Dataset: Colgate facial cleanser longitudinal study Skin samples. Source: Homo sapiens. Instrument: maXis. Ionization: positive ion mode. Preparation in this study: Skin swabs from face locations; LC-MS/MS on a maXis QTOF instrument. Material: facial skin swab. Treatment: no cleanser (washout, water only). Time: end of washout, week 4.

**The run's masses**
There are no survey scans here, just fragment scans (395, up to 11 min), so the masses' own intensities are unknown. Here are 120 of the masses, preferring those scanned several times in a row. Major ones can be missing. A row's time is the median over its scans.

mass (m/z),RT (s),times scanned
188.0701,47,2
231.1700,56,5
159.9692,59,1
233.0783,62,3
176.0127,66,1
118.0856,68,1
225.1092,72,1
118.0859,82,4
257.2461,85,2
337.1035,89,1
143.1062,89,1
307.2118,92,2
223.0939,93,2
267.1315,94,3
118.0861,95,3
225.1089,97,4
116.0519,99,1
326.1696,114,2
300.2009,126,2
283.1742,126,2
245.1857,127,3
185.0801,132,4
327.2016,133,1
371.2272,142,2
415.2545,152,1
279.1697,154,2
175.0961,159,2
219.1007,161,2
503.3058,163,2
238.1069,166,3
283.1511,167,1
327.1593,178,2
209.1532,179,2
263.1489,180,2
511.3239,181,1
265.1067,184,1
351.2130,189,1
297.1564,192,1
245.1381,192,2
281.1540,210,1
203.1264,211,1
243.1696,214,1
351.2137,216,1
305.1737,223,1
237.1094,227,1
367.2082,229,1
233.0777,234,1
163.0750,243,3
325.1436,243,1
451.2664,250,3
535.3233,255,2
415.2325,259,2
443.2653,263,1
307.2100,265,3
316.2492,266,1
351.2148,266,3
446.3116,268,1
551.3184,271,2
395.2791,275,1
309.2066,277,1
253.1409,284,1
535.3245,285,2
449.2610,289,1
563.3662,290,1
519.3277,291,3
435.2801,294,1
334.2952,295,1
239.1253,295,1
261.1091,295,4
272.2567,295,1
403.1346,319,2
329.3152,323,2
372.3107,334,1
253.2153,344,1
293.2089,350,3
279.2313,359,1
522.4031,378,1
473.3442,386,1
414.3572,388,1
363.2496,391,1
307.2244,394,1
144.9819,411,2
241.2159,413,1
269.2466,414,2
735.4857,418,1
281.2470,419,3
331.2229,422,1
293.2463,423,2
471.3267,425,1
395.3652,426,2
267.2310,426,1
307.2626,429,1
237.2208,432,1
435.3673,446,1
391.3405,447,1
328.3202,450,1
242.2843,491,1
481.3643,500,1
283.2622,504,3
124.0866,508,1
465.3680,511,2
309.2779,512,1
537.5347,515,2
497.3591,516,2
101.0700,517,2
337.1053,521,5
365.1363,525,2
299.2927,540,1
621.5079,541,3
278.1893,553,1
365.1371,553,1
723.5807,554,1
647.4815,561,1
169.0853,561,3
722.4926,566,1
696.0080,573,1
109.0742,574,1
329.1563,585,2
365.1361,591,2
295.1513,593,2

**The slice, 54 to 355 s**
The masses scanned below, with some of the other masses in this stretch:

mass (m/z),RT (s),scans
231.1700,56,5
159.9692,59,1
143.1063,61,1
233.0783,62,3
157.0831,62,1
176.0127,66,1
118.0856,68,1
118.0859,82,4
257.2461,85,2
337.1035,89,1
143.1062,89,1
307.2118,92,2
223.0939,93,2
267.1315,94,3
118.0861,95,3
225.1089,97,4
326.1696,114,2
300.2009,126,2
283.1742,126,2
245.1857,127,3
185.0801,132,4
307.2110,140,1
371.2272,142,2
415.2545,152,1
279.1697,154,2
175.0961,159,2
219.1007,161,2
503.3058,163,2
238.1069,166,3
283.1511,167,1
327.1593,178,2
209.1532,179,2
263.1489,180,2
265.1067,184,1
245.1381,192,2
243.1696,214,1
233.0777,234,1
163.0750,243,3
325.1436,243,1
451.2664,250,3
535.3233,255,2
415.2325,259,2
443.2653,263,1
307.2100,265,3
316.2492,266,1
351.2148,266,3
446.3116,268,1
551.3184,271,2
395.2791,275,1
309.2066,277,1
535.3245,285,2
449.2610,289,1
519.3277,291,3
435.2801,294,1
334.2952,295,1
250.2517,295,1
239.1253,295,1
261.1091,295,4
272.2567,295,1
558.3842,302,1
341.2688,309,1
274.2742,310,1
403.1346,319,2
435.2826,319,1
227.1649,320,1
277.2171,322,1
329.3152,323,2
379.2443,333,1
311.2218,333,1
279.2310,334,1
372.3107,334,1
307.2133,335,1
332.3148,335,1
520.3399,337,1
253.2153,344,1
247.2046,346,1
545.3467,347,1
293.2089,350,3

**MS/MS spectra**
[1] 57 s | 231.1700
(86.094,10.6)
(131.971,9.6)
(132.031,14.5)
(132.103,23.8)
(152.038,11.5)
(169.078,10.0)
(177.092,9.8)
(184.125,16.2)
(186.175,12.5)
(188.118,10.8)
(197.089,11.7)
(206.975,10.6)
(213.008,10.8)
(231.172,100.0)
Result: Ion formula probably C11H23N2O3+. This scan alone may not settle the call.

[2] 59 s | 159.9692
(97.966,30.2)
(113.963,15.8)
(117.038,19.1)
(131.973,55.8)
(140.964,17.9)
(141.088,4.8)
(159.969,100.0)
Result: Reads as inorganic or metal-containing ion. Confidence 0.80.

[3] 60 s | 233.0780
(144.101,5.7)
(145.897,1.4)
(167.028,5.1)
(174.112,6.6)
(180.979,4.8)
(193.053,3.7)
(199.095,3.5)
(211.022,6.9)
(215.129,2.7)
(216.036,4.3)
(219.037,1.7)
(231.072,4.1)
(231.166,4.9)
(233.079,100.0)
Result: Ion formula probably C11H14NaO4+.

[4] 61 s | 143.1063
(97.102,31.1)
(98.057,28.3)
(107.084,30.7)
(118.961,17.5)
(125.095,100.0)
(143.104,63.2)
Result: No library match. No confident formula. Precursor loses H2O to 125.095, CH2O2 to 97.102. Fragments with one fitting formula: 97.102 C7H13+.

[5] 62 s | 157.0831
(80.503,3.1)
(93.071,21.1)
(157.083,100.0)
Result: Ion formula probably C6H14NaO3+. Another ion of the same compound would help confirm this.

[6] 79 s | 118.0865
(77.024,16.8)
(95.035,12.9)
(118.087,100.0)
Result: Ion formula probably C5H12NO2+.

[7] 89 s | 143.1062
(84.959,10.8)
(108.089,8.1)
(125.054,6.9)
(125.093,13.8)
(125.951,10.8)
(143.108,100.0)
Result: C8H15O2+; most likely C8H14O2 as [M+H]+. No structure assigned.

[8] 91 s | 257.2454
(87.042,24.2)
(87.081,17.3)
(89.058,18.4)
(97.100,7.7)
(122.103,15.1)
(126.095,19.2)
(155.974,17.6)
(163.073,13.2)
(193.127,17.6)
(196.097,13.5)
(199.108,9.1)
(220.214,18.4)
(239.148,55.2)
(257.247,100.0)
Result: Ion formula probably C16H33O2+. This scan alone may not settle the call. Some main peaks are unassigned, so the spectrum may be mixed.

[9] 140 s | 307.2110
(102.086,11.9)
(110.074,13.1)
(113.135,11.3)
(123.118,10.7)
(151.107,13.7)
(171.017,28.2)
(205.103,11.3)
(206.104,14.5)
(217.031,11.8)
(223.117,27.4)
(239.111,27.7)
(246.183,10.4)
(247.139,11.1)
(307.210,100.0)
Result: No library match. No confident formula.

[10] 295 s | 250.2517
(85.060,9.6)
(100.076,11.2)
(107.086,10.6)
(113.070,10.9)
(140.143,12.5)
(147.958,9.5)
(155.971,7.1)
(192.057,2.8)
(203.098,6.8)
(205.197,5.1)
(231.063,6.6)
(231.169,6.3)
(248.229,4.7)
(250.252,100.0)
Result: Ion formula probably C17H32N+. This scan alone may not settle the call.

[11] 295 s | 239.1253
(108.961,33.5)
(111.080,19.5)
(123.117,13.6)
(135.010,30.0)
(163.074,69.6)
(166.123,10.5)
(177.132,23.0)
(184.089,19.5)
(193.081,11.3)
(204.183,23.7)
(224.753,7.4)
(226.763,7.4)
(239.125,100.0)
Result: Ion formula probably C11H20NaO4+.

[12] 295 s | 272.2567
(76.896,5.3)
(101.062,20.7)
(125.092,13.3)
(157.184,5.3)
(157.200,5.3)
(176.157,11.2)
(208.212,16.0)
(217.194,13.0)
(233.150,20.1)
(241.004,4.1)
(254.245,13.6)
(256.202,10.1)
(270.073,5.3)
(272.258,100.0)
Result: Ion formula C16H34NO2+; adduct and structure open. This scan alone may not settle the call.

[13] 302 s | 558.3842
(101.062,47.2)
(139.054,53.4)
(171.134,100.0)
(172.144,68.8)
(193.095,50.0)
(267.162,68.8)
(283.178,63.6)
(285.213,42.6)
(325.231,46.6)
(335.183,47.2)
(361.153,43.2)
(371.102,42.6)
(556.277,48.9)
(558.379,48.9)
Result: Ion formula C26H56NO11+; adduct and structure open. This scan alone may not settle the call.

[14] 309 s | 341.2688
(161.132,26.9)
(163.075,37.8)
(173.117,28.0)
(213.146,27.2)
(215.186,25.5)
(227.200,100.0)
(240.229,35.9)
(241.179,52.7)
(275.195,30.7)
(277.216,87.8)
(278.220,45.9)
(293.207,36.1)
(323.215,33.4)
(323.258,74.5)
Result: Ion formula C20H37O4+; adduct and structure open.

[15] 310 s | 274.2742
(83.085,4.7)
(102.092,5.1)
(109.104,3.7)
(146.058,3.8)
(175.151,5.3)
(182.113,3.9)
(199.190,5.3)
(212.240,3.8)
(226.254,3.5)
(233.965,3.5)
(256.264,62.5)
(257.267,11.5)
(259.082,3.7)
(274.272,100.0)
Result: C16H36NO2+; most likely C16H35NO2 as [M+H]+. No structure assigned. This scan alone may not settle the call. Confidence 0.84.
Peak assignments:
- 83.085 = C6H11+
- 102.092 = C5H12NO+
- 226.254 = C15H32N+ (loss of CH4O2)
- 256.264 = C16H34NO+ (loss of H2O)
- 274.272 = precursor

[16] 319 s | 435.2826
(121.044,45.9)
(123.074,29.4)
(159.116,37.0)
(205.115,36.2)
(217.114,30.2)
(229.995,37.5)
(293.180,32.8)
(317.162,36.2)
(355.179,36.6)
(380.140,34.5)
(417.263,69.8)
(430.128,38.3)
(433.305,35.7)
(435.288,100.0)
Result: Ion formula probably C24H39N2O5+. This scan alone may not settle the call. Some main peaks are unassigned, so the spectrum may be mixed.

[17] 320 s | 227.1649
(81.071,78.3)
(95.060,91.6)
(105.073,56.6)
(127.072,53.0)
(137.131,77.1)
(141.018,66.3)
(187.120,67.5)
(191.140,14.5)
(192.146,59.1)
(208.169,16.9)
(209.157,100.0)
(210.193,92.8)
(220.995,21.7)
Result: Ion formula probably C13H23O3+. This scan alone may not settle the call.

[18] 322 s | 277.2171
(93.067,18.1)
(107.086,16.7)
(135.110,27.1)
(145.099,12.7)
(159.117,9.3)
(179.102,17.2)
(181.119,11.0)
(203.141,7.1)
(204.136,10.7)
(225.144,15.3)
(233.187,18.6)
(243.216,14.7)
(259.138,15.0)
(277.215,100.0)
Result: Ion formula probably C18H29O2+. This scan alone may not settle the call.

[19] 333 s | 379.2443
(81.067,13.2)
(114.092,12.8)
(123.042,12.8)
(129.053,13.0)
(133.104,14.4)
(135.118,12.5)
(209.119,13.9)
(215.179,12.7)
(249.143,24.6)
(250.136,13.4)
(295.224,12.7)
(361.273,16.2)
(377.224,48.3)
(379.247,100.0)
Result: Ion formula probably C20H36NaO5+. Another ion of the same compound would help confirm this.

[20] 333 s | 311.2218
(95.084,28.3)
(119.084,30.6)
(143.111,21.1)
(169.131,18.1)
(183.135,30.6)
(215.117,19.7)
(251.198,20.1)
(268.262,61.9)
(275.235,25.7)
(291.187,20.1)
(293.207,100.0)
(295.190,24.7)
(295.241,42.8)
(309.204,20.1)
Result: Ion formula probably C18H31O4+. Some main peaks are unassigned, so the spectrum may be mixed.

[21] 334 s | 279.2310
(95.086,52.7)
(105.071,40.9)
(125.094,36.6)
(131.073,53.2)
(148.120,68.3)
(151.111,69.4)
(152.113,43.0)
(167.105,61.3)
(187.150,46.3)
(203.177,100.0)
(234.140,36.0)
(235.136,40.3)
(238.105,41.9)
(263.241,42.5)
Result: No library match. No confident formula. Fragments with one fitting formula: 95.086 C7H11+.

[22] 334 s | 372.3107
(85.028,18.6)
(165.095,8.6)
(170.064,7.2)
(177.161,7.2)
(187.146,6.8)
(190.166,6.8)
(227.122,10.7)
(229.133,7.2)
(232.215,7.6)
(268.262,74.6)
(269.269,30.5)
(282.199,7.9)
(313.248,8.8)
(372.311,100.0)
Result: Ion formula probably C21H42NO4+. Confidence 0.68.
Peak assignments:
- 85.028 = C4H5O2+
- 187.146 = C14H19+
- 268.262 = C17H34NO+
- 372.311 = precursor

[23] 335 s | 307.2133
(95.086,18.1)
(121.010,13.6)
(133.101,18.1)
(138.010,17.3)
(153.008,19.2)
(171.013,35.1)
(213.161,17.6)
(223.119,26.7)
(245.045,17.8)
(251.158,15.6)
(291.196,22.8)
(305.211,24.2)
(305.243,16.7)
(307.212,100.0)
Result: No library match. No confident formula. Fragments with one fitting formula: 133.101 C10H13+, 95.086 C7H11+.

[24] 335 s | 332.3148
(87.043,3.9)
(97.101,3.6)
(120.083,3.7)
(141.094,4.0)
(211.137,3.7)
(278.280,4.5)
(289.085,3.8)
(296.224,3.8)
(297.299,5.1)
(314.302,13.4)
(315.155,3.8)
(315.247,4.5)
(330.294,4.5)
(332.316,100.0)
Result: Ion formula probably C19H42NO3+.

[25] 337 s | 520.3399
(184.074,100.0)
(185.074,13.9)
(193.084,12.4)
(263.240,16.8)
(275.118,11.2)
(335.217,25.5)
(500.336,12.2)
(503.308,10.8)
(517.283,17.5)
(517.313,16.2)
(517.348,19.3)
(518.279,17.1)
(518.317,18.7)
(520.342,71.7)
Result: A weak lead: LPC 18:2, C26H50NO7P, [M+H]+.

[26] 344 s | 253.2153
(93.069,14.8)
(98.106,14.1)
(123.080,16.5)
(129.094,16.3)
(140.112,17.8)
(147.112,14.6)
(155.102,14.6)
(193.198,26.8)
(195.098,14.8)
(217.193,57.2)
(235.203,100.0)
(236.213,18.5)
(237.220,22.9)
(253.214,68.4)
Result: C16H29O2+; most likely C16H28O2 as [M+H]+. No structure assigned.

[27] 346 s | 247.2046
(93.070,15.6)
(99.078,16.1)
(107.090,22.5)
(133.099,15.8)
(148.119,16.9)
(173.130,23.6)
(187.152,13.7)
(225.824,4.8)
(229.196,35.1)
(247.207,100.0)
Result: Ion formula probably C17H27O+.

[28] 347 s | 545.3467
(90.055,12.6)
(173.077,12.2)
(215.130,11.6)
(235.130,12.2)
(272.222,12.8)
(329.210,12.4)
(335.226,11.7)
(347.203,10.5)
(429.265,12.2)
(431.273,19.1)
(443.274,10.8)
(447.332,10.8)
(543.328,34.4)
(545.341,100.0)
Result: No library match. No confident formula. Fragments with one fitting formula: 90.055 C3H8NO2+.

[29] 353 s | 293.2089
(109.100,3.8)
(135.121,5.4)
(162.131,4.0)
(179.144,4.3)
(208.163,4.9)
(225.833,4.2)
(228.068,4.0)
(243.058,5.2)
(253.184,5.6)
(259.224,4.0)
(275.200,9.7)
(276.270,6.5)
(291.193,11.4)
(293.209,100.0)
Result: Ion formula C18H29O3+; adduct and structure open. This scan alone may not settle the call.

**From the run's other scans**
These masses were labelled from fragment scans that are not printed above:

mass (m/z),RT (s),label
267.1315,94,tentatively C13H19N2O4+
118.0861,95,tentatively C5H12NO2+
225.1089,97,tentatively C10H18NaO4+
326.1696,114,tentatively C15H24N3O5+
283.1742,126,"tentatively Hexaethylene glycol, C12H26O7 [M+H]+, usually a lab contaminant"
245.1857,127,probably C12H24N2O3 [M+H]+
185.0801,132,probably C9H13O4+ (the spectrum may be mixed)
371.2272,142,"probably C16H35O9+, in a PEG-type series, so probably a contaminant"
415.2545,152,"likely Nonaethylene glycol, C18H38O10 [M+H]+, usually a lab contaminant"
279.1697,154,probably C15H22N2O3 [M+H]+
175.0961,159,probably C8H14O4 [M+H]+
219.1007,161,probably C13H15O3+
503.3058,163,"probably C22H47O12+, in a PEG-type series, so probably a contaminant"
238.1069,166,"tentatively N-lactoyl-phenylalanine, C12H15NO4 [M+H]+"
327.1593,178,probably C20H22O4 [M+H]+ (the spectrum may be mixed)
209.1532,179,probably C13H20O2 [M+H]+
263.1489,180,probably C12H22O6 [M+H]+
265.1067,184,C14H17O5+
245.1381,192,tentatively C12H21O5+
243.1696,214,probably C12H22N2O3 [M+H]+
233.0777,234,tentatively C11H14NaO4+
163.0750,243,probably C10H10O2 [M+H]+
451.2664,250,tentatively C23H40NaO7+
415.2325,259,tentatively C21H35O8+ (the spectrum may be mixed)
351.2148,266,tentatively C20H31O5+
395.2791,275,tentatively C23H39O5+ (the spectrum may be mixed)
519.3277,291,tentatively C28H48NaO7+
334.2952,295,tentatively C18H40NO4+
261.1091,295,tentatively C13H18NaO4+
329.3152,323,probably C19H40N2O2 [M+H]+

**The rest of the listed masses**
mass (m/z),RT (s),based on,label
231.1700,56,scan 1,tentatively C11H23N2O3+
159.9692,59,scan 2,probably an inorganic or metal-containing ion
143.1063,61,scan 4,unknown
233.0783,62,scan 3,tentatively C11H14NaO4+
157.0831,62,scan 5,tentatively C6H14NaO3+
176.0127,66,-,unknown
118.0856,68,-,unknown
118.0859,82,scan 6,tentatively C5H12NO2+
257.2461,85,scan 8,tentatively C16H33O2+ (the spectrum may be mixed)
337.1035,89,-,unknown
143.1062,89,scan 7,probably C8H14O2 [M+H]+
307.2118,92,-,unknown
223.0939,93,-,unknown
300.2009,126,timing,"probably [M+NH4]+ of the molecule that gives 283.1742 (tentatively Hexaethylene glycol), usually a lab contaminant"
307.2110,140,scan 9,unknown
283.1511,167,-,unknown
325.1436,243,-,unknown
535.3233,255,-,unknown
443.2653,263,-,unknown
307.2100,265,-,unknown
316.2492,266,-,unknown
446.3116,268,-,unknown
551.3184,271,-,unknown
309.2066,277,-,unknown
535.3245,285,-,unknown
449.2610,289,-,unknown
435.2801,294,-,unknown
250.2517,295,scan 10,tentatively C17H32N+
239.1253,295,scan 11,tentatively C11H20NaO4+
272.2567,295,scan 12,probably C16H34NO2+
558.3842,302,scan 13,probably C26H56NO11+
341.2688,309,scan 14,probably C20H37O4+
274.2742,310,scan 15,probably C16H35NO2 [M+H]+
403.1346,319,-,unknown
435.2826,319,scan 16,tentatively C24H39N2O5+ (the spectrum may be mixed)
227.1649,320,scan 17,tentatively C13H23O3+
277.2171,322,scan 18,tentatively C18H29O2+
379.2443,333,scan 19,tentatively C20H36NaO5+
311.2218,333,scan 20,tentatively C18H31O4+ (the spectrum may be mixed)
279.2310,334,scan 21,unknown
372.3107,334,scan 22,tentatively C21H42NO4+
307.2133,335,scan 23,unknown
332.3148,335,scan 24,tentatively C19H42NO3+
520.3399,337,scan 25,"tentatively LPC 18:2, C26H50NO7P [M+H]+"
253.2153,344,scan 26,probably C16H28O2 [M+H]+
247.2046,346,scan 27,tentatively C17H27O+
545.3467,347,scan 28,unknown
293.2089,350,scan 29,probably C18H29O3+

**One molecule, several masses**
- At 126 s, 2 masses probably come from one molecule, tentatively Hexaethylene glycol (C12H26O7), usually a lab contaminant: 283.1742 [M+H]+ and 300.2009 [M+NH4]+.